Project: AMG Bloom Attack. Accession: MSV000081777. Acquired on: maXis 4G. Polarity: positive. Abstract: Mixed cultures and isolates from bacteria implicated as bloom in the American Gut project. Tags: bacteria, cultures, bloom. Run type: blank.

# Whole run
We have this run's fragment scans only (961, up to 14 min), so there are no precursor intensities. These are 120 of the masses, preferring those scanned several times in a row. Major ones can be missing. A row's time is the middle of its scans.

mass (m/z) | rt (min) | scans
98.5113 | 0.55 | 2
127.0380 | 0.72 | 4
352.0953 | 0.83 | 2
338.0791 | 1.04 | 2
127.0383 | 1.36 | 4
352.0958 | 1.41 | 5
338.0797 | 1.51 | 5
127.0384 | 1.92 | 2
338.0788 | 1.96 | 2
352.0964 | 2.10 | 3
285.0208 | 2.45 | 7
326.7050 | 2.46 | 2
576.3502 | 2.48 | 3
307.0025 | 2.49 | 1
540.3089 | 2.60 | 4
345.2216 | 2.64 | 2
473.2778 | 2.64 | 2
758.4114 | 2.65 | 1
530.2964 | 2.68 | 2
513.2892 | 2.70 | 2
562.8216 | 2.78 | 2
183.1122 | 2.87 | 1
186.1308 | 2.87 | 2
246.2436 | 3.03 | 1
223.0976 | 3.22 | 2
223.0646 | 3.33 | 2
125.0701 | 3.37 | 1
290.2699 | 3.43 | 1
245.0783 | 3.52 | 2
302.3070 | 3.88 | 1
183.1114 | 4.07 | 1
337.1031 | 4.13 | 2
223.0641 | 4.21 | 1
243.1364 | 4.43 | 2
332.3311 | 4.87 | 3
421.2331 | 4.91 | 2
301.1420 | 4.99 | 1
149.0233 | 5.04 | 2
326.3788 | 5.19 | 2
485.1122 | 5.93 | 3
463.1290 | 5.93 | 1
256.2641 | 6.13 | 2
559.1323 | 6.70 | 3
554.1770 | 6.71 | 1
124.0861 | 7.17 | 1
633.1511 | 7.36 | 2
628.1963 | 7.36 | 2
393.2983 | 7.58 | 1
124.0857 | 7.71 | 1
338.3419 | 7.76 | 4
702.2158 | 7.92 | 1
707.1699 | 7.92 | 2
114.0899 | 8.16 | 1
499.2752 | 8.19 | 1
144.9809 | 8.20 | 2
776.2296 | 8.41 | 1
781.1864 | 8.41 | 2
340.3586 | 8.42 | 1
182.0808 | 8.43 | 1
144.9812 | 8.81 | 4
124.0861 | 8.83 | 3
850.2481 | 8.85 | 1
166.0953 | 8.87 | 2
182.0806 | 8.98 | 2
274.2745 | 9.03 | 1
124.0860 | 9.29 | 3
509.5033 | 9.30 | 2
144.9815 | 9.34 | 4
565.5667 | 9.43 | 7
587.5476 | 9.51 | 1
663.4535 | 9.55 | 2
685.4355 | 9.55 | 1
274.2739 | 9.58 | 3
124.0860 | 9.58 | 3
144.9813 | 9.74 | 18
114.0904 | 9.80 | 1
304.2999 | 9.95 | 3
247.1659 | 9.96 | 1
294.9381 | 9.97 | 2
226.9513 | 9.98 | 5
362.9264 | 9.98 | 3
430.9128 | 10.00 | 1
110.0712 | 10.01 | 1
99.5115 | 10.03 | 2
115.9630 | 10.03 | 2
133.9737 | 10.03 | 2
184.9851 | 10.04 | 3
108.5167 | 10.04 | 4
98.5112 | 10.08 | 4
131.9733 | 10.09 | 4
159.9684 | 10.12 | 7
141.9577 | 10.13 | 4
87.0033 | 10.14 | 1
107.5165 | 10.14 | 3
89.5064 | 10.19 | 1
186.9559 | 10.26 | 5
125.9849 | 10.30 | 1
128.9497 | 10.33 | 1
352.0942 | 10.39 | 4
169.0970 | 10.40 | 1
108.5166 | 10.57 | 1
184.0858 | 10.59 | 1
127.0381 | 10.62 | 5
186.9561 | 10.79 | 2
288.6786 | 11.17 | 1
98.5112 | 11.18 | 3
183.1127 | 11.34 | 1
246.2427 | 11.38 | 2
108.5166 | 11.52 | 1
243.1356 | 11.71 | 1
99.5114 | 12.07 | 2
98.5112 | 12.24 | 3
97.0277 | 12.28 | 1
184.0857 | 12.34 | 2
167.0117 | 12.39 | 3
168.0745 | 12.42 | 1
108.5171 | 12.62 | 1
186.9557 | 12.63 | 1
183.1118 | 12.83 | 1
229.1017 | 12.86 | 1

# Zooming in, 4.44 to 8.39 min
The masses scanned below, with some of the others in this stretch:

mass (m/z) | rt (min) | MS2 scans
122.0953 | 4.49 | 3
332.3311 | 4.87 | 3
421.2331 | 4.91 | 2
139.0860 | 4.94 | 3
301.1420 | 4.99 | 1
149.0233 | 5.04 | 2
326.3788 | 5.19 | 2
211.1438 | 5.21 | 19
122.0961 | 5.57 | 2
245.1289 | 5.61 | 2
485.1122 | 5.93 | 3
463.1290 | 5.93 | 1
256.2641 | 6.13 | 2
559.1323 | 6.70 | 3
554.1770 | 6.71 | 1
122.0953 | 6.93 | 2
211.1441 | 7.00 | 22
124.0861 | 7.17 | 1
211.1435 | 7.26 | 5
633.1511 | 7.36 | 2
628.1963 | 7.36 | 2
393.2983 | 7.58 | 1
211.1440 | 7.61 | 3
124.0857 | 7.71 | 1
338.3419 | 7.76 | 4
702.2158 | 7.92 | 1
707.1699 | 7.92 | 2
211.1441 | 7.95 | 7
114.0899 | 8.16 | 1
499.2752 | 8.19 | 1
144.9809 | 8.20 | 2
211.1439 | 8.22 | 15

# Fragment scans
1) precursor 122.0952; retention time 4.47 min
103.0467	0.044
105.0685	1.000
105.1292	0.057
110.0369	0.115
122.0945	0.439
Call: Ion formula C8H12N+; adduct and structure open.
Annotated peaks:
105.0685 C8H9+ (loss of NH3)
122.0945 precursor

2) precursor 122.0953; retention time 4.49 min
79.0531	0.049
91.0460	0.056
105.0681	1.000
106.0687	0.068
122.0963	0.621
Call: Ion formula C8H12N+; adduct and structure open. Likely class: Benzene and substituted derivatives.
Annotated peaks:
79.0531 C6H7+ (loss of C2H5N)
105.0681 C8H9+ (loss of NH3)
122.0963 precursor

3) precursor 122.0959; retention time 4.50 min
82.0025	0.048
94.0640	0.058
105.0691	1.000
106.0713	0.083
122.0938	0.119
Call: Ion formula C8H12N+; adduct and structure open.
Annotated peaks:
94.0640 C6H8N+ (loss of C2H4)
105.0691 C8H9+ (loss of NH3)

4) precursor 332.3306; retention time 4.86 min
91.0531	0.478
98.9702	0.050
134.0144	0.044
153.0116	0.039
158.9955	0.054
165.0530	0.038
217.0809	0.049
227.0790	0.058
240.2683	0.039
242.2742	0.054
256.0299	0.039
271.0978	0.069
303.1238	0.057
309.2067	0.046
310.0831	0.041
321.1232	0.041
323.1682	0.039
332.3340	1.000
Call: [M]+ of C23H42N; a weak lead is Benzyl-dimethyl-tetradecylammonium, CCCCCCCCCCCCCC[N+](C)(C)Cc1ccccc1 or something close to it.
Annotated peaks:
91.0531 C7H7+
240.2683 C16H34N+ (loss of C7H8)
332.3340 precursor

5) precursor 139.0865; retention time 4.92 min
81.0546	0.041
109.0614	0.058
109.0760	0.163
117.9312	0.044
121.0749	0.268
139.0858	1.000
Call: C7H11N2O+; most likely C7H10N2O as [M+H]+. No structure assigned.
Annotated peaks:
109.0760 C6H9N2+ (loss of CH2O)
121.0749 C7H9N2+ (loss of H2O)
139.0858 precursor
Chance of each structure for C7H10N2O [M+H]+:
(5-ethenyl-1-methylimidazol-2-yl)methanol, C=Cc1cnc(CO)n1C 0.28
6,7-dihydro-5H-pyrrolo[1,2-c]imidazol-3-ylmethanol, OCc1ncc2n1CCC2 0.11
(5-cyclopropyl-1H-imidazol-2-yl)methanol, OCc1ncc(C2CC2)[nH]1 0.11
none of these 0.50

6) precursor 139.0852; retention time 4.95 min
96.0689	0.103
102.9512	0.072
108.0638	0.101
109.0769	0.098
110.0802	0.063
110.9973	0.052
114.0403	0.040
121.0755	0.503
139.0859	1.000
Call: C7H11N2O+; most likely C7H10N2O as [M+H]+. No structure assigned.
Annotated peaks:
109.0769 C6H9N2+ (loss of CH2O)
121.0755 C7H9N2+ (loss of H2O)
139.0859 precursor
Chance of each structure for C7H10N2O [M+H]+:
2-(3-methylpyrazin-2-yl)ethanol, Cc1nccnc1CCO 0.23
2-(6-methylpyrazin-2-yl)ethanol, Cc1cncc(CCO)n1 0.21
2-(5-methylpyrazin-2-yl)ethanol, Cc1cnc(CCO)cn1 0.05
3-(2-methyl-1H-imidazol-5-yl)prop-2-en-1-ol, Cc1ncc(C=CCO)[nH]1 0.03
none of these 0.48

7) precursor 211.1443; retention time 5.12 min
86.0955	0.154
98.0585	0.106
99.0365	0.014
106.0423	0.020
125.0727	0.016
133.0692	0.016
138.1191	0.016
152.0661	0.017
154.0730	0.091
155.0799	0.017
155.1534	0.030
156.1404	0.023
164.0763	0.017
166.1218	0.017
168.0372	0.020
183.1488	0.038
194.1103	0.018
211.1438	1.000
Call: Ion formula C11H19N2O2+; adduct and structure open.
Annotated peaks:
86.0955 C5H12N+
98.0585 C5H8NO+
155.0799 C7H11N2O2+ (loss of C4H8)
155.1534 C9H19N2+ (loss of C2O2)
166.1218 C10H16NO+ (loss of CH3NO)
183.1488 C10H19N2O+ (loss of CO)
211.1438 precursor
Chance of each structure for C11H18N2O2 [M+H]+:
Cyclo(proline-leucine), CC(C)CC1NC(=O)C2CCCN2C1=O 0.12
CCCCC1NC(=O)C2CCCN2C1=O 0.07
none of these 0.81

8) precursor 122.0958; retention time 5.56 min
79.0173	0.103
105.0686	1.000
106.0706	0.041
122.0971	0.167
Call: Ion formula C8H12N+; adduct and structure open.
Annotated peaks:
105.0686 C8H9+ (loss of NH3)
122.0971 precursor

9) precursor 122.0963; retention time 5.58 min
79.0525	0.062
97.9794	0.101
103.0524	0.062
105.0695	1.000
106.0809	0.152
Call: Ion formula C8H12N+; adduct and structure open.
Annotated peaks:
79.0525 C6H7+ (loss of C2H5N)
105.0695 C8H9+ (loss of NH3)

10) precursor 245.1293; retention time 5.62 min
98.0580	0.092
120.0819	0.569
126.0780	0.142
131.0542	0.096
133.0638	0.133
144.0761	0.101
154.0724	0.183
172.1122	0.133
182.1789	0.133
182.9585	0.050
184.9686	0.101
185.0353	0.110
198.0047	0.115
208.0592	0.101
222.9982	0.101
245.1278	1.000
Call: C14H17N2O2+; most likely C14H16N2O2 as [M+H]+. No structure assigned.
Annotated peaks:
120.0819 C8H10N+
133.0638 C9H9O+
172.1122 C12H14N+ (loss of C2H3NO2)
245.1278 precursor
Chance of each structure for C14H16N2O2 [M+H]+:
cyclo(L-Phe-D-Pro), O=C1NC(Cc2ccccc2)C(=O)N2CCCC12 0.34
none of these 0.66

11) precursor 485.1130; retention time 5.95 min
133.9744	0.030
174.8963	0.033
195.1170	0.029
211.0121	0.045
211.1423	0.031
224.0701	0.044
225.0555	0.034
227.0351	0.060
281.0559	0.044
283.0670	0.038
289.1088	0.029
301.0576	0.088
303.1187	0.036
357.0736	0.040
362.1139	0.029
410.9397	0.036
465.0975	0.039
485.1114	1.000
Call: Ion formula C23H21F3N2NaO3S+; adduct and structure open. Another ion of the same compound would help confirm this.

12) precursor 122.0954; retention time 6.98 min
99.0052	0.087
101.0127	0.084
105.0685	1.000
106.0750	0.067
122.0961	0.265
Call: Ion formula probably C8H12N+.
Annotated peaks:
105.0685 C8H9+ (loss of NH3)
122.0961 precursor

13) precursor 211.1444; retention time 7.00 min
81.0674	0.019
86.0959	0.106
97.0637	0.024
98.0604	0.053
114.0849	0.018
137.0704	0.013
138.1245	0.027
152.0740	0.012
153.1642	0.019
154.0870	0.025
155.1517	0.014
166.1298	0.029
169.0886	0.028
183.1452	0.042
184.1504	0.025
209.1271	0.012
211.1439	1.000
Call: Ion formula C11H19N2O2+; adduct and structure open.

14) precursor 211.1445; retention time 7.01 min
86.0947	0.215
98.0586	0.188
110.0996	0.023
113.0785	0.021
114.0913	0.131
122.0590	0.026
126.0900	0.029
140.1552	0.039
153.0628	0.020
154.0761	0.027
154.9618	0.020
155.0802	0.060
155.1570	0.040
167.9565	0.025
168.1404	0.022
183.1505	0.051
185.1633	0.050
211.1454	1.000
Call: [M+H]+ of C11H18N2O2; a weak lead is Cyclo(proline-leucine), CC(C)CC1NC(=O)C2CCCN2C1=O or something close to it.
Annotated peaks:
86.0947 C5H12N+
98.0586 C5H8NO+
114.0913 C6H12NO+ (loss of C5H7NO)
122.0590 C7H8NO+ (loss of C4H11NO)
126.0900 C7H12NO+ (loss of C4H7NO)
155.0802 C7H11N2O2+ (loss of C4H8)
183.1505 C10H19N2O+ (loss of CO)
211.1454 precursor
Chance of each structure for C11H18N2O2 [M+H]+:
Cyclo(proline-leucine), CC(C)CC1NC(=O)C2CCCN2C1=O 0.43
CCCCC1NC(=O)C2CCCN2C1=O 0.11
none of these 0.46

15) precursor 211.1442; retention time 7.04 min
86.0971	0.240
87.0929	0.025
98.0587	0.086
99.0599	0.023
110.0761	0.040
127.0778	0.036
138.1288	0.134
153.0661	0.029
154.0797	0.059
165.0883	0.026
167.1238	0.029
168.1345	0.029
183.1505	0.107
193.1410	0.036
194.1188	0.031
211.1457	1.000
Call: C11H19N2O2+; most likely C11H18N2O2 as [M+H]+. No structure assigned. Likely class: Carboxylic acids and derivatives.
Annotated peaks:
86.0971 C5H12N+
87.0929 C4H11N2+
98.0587 C5H8NO+
138.1288 C9H16N+ (loss of C2H3NO2)
153.0661 C7H9N2O2+ (loss of C4H10)
183.1505 C10H19N2O+ (loss of CO)
194.1188 C11H16NO2+ (loss of NH3)
211.1457 precursor
Chance of each structure for C11H18N2O2 [M+H]+:
Cyclo(proline-leucine), CC(C)CC1NC(=O)C2CCCN2C1=O 0.34
CCCCC1NC(=O)C2CCCN2C1=O 0.09
none of these 0.57

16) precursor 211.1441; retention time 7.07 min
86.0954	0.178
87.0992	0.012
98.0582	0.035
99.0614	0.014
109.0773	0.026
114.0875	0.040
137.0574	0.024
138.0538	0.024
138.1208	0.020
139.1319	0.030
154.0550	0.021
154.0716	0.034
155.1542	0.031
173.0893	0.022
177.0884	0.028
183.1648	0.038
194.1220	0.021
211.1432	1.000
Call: C11H19N2O2+; most likely C11H18N2O2 as [M+H]+. No structure assigned.
Annotated peaks:
86.0954 C5H12N+
98.0582 C5H8NO+
109.0773 C6H9N2+
138.0538 C7H8NO2+ (loss of C4H11N)
155.1542 C9H19N2+ (loss of C2O2)
211.1432 precursor
Chance of each structure for C11H18N2O2 [M+H]+:
Cyclo(proline-leucine), CC(C)CC1NC(=O)C2CCCN2C1=O 0.21
none of these 0.79

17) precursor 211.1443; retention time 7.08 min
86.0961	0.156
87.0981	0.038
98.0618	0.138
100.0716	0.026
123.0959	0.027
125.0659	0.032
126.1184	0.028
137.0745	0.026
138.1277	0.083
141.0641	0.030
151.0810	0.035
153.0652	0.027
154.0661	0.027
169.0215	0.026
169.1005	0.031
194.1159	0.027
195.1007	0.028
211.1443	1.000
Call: C11H19N2O2+; most likely C11H18N2O2 as [M+H]+. No structure assigned.

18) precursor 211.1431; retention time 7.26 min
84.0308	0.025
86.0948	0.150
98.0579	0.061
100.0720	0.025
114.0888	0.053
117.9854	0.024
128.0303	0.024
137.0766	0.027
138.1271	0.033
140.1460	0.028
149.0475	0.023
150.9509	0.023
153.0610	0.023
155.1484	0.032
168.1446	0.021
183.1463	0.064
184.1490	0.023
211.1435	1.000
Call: [M+H]+ of C11H18N2O2; a weak lead is Cyclo(proline-leucine), CC(C)CC1NC(=O)C2CCCN2C1=O or something close to it.

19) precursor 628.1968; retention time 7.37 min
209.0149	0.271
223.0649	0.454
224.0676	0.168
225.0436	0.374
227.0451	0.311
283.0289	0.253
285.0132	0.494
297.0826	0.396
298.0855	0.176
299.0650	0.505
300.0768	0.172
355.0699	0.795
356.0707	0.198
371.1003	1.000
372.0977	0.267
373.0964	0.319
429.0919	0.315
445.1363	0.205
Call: Likely siloxane background ion. A better scan would help confirm this.

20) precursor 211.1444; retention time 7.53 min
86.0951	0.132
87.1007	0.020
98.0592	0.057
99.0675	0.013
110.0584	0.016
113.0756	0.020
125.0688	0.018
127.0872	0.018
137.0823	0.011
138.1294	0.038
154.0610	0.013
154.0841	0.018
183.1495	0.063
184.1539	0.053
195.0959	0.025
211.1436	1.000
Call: C11H19N2O2+; most likely C11H18N2O2 as [M+H]+. No structure assigned.
Annotated peaks:
86.0951 C5H12N+
98.0592 C5H8NO+
110.0584 C6H8NO+
127.0872 C6H11N2O+ (loss of C5H8O)
183.1495 C10H19N2O+ (loss of CO)
211.1436 precursor
Chance of each structure for C11H18N2O2 [M+H]+:
Cyclo(proline-leucine), CC(C)CC1NC(=O)C2CCCN2C1=O 0.21
CCCCC1NC(=O)C2CCCN2C1=O 0.04
none of these 0.75

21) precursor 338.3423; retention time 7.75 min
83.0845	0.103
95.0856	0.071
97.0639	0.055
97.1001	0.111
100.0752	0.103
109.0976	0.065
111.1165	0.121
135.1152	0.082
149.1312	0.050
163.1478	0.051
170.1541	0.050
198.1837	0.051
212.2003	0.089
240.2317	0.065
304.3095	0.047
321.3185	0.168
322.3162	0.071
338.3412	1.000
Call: Tentatively the lipid FA 22:1 amide (C22H43NO, [M+H]+).
Annotated peaks:
83.0845 C6H11+
95.0856 C7H11+
97.0639 C6H9O+
97.1001 C7H13+
100.0752 C5H10NO+
111.1165 C8H15+
135.1152 C10H15+
149.1312 C11H17+
163.1478 C12H19+
170.1541 C10H20NO+
198.1837 C12H24NO+
212.2003 C13H26NO+
240.2317 C15H30NO+ (loss of C7H14)
338.3412 precursor

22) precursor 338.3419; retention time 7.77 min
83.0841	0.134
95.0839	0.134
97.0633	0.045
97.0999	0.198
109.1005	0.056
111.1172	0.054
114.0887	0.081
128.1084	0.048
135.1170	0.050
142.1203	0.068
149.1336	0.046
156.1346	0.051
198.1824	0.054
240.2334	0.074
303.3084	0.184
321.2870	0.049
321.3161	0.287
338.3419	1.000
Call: C22H44NO+; most likely C22H43NO as [M+H]+. No structure assigned.
Annotated peaks:
83.0841 C6H11+
95.0839 C7H11+
97.0633 C6H9O+
97.0999 C7H13+
109.1005 C8H13+
111.1172 C8H15+
128.1084 C7H14NO+
135.1170 C10H15+
149.1336 C11H17+
240.2334 C15H30NO+ (loss of C7H14)
321.3161 C22H41O+ (loss of NH3)
338.3419 precursor

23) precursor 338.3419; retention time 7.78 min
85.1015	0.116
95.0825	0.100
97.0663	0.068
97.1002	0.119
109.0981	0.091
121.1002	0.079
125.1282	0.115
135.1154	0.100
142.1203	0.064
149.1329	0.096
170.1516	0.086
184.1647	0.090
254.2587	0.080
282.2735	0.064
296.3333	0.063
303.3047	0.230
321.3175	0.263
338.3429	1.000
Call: Probably FA 22:1 amide, C22H43NO, as [M+H]+.

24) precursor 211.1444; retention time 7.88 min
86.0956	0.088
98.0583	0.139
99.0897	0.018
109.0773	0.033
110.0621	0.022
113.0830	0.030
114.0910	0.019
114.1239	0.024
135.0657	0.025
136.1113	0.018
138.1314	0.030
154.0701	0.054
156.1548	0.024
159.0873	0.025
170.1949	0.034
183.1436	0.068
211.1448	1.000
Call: [M+H]+ of C11H18N2O2; a weak lead is Cyclo(proline-leucine), CC(C)CC1NC(=O)C2CCCN2C1=O or something close to it.
Annotated peaks:
86.0956 C5H12N+
98.0583 C5H8NO+
109.0773 C6H9N2+
114.0910 C6H12NO+ (loss of C5H7NO)
136.1113 C9H14N+ (loss of C2H5NO2)
211.1448 precursor
Chance of each structure for C11H18N2O2 [M+H]+:
Cyclo(proline-leucine), CC(C)CC1NC(=O)C2CCCN2C1=O 0.43
CCCCC1NC(=O)C2CCCN2C1=O 0.13
none of these 0.44

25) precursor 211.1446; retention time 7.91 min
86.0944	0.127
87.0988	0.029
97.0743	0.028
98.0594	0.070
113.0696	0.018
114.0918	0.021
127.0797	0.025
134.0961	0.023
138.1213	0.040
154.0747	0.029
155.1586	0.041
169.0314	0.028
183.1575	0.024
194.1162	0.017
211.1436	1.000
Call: C11H19N2O2+; most likely C11H18N2O2 as [M+H]+. No structure assigned.

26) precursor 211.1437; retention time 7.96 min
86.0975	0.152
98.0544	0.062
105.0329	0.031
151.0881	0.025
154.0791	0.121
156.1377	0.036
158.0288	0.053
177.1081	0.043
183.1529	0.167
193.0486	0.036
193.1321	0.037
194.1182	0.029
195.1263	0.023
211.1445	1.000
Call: Ion formula probably C11H19N2O2+.

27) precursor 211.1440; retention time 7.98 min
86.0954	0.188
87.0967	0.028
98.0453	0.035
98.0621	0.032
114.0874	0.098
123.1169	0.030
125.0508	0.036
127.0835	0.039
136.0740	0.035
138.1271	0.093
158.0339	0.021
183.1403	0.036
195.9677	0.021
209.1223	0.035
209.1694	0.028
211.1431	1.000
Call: C11H19N2O2+; most likely C11H18N2O2 as [M+H]+. No structure assigned.

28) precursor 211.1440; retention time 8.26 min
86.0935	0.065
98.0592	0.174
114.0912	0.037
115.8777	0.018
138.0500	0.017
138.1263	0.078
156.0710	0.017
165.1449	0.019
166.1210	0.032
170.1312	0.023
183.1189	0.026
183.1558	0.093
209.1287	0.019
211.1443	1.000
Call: C11H19N2O2+; most likely C11H18N2O2 as [M+H]+. No structure assigned.
Annotated peaks:
98.0592 C5H8NO+
114.0912 C6H12NO+ (loss of C5H7NO)
138.1263 C9H16N+ (loss of C2H3NO2)
166.1210 C10H16NO+ (loss of CH3NO)
211.1443 precursor
Chance of each structure for C11H18N2O2 [M+H]+:
Cyclo(proline-leucine), CC(C)CC1NC(=O)C2CCCN2C1=O 0.43
CCCCC1NC(=O)C2CCCN2C1=O 0.15
none of these 0.42

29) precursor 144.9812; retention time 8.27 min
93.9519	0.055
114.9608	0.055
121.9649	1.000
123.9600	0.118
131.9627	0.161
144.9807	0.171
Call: Likely inorganic or metal-containing ion.

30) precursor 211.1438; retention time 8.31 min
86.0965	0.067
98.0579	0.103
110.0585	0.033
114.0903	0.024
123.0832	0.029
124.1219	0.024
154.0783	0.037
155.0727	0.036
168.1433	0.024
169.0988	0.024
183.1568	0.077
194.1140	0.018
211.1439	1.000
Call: Ion formula probably C11H19N2O2+.

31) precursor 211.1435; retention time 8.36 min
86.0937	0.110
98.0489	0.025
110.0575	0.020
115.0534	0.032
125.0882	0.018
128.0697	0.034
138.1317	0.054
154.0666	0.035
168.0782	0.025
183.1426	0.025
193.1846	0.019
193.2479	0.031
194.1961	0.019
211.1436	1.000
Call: Ion formula C11H19N2O2+; adduct and structure open. A better scan would help confirm this.

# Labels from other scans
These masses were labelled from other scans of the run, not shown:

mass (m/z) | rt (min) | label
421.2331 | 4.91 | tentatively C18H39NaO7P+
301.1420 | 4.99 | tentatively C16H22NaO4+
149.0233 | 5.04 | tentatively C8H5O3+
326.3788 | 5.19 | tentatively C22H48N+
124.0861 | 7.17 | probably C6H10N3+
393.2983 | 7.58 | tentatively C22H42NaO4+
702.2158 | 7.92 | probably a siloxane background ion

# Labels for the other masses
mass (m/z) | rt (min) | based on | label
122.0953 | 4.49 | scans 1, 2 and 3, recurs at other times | C8H12N+ (perhaps background, or a peak's tail)
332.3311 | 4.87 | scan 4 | tentatively Benzyl-dimethyl-tetradecylammonium or an isomer, C23H42N [M]+, usually a lab contaminant
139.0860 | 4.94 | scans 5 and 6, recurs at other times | probably C7H10N2O [M+H]+ (perhaps background, or a peak's tail)
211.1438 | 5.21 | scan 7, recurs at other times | C11H19N2O2+ (perhaps background, or a peak's tail)
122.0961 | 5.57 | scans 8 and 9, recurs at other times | C8H12N+ (perhaps background, or a peak's tail)
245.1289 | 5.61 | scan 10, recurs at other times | probably C14H16N2O2 [M+H]+ (perhaps background, or a peak's tail)
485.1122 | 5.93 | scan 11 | probably C23H21F3N2NaO3S+
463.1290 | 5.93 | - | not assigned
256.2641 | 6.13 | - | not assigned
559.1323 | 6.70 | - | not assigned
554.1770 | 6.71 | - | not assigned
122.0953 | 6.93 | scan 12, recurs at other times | tentatively C8H12N+ (perhaps background, or a peak's tail)
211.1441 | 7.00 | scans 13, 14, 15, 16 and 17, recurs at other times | tentatively Cyclo(proline-leucine) or an isomer, C11H18N2O2 [M+H]+ (perhaps background, or a peak's tail)
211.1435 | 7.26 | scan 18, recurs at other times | tentatively Cyclo(proline-leucine) or an isomer, C11H18N2O2 [M+H]+ (perhaps background, or a peak's tail)
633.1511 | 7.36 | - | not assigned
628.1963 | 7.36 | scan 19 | probably a siloxane background ion
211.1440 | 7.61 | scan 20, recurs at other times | probably C11H18N2O2 [M+H]+ (perhaps background, or a peak's tail)
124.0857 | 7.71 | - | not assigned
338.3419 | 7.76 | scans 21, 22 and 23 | likely FA 22:1 amide, C22H43NO [M+H]+, usually a lab contaminant
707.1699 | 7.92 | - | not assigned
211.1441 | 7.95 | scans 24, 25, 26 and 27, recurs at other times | tentatively Cyclo(proline-leucine) or an isomer, C11H18N2O2 [M+H]+ (perhaps background, or a peak's tail)
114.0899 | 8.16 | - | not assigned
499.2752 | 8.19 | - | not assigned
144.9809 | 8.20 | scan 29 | probably an inorganic or metal-containing ion
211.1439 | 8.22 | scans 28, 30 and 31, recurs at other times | probably C11H18N2O2 [M+H]+ (perhaps background, or a peak's tail)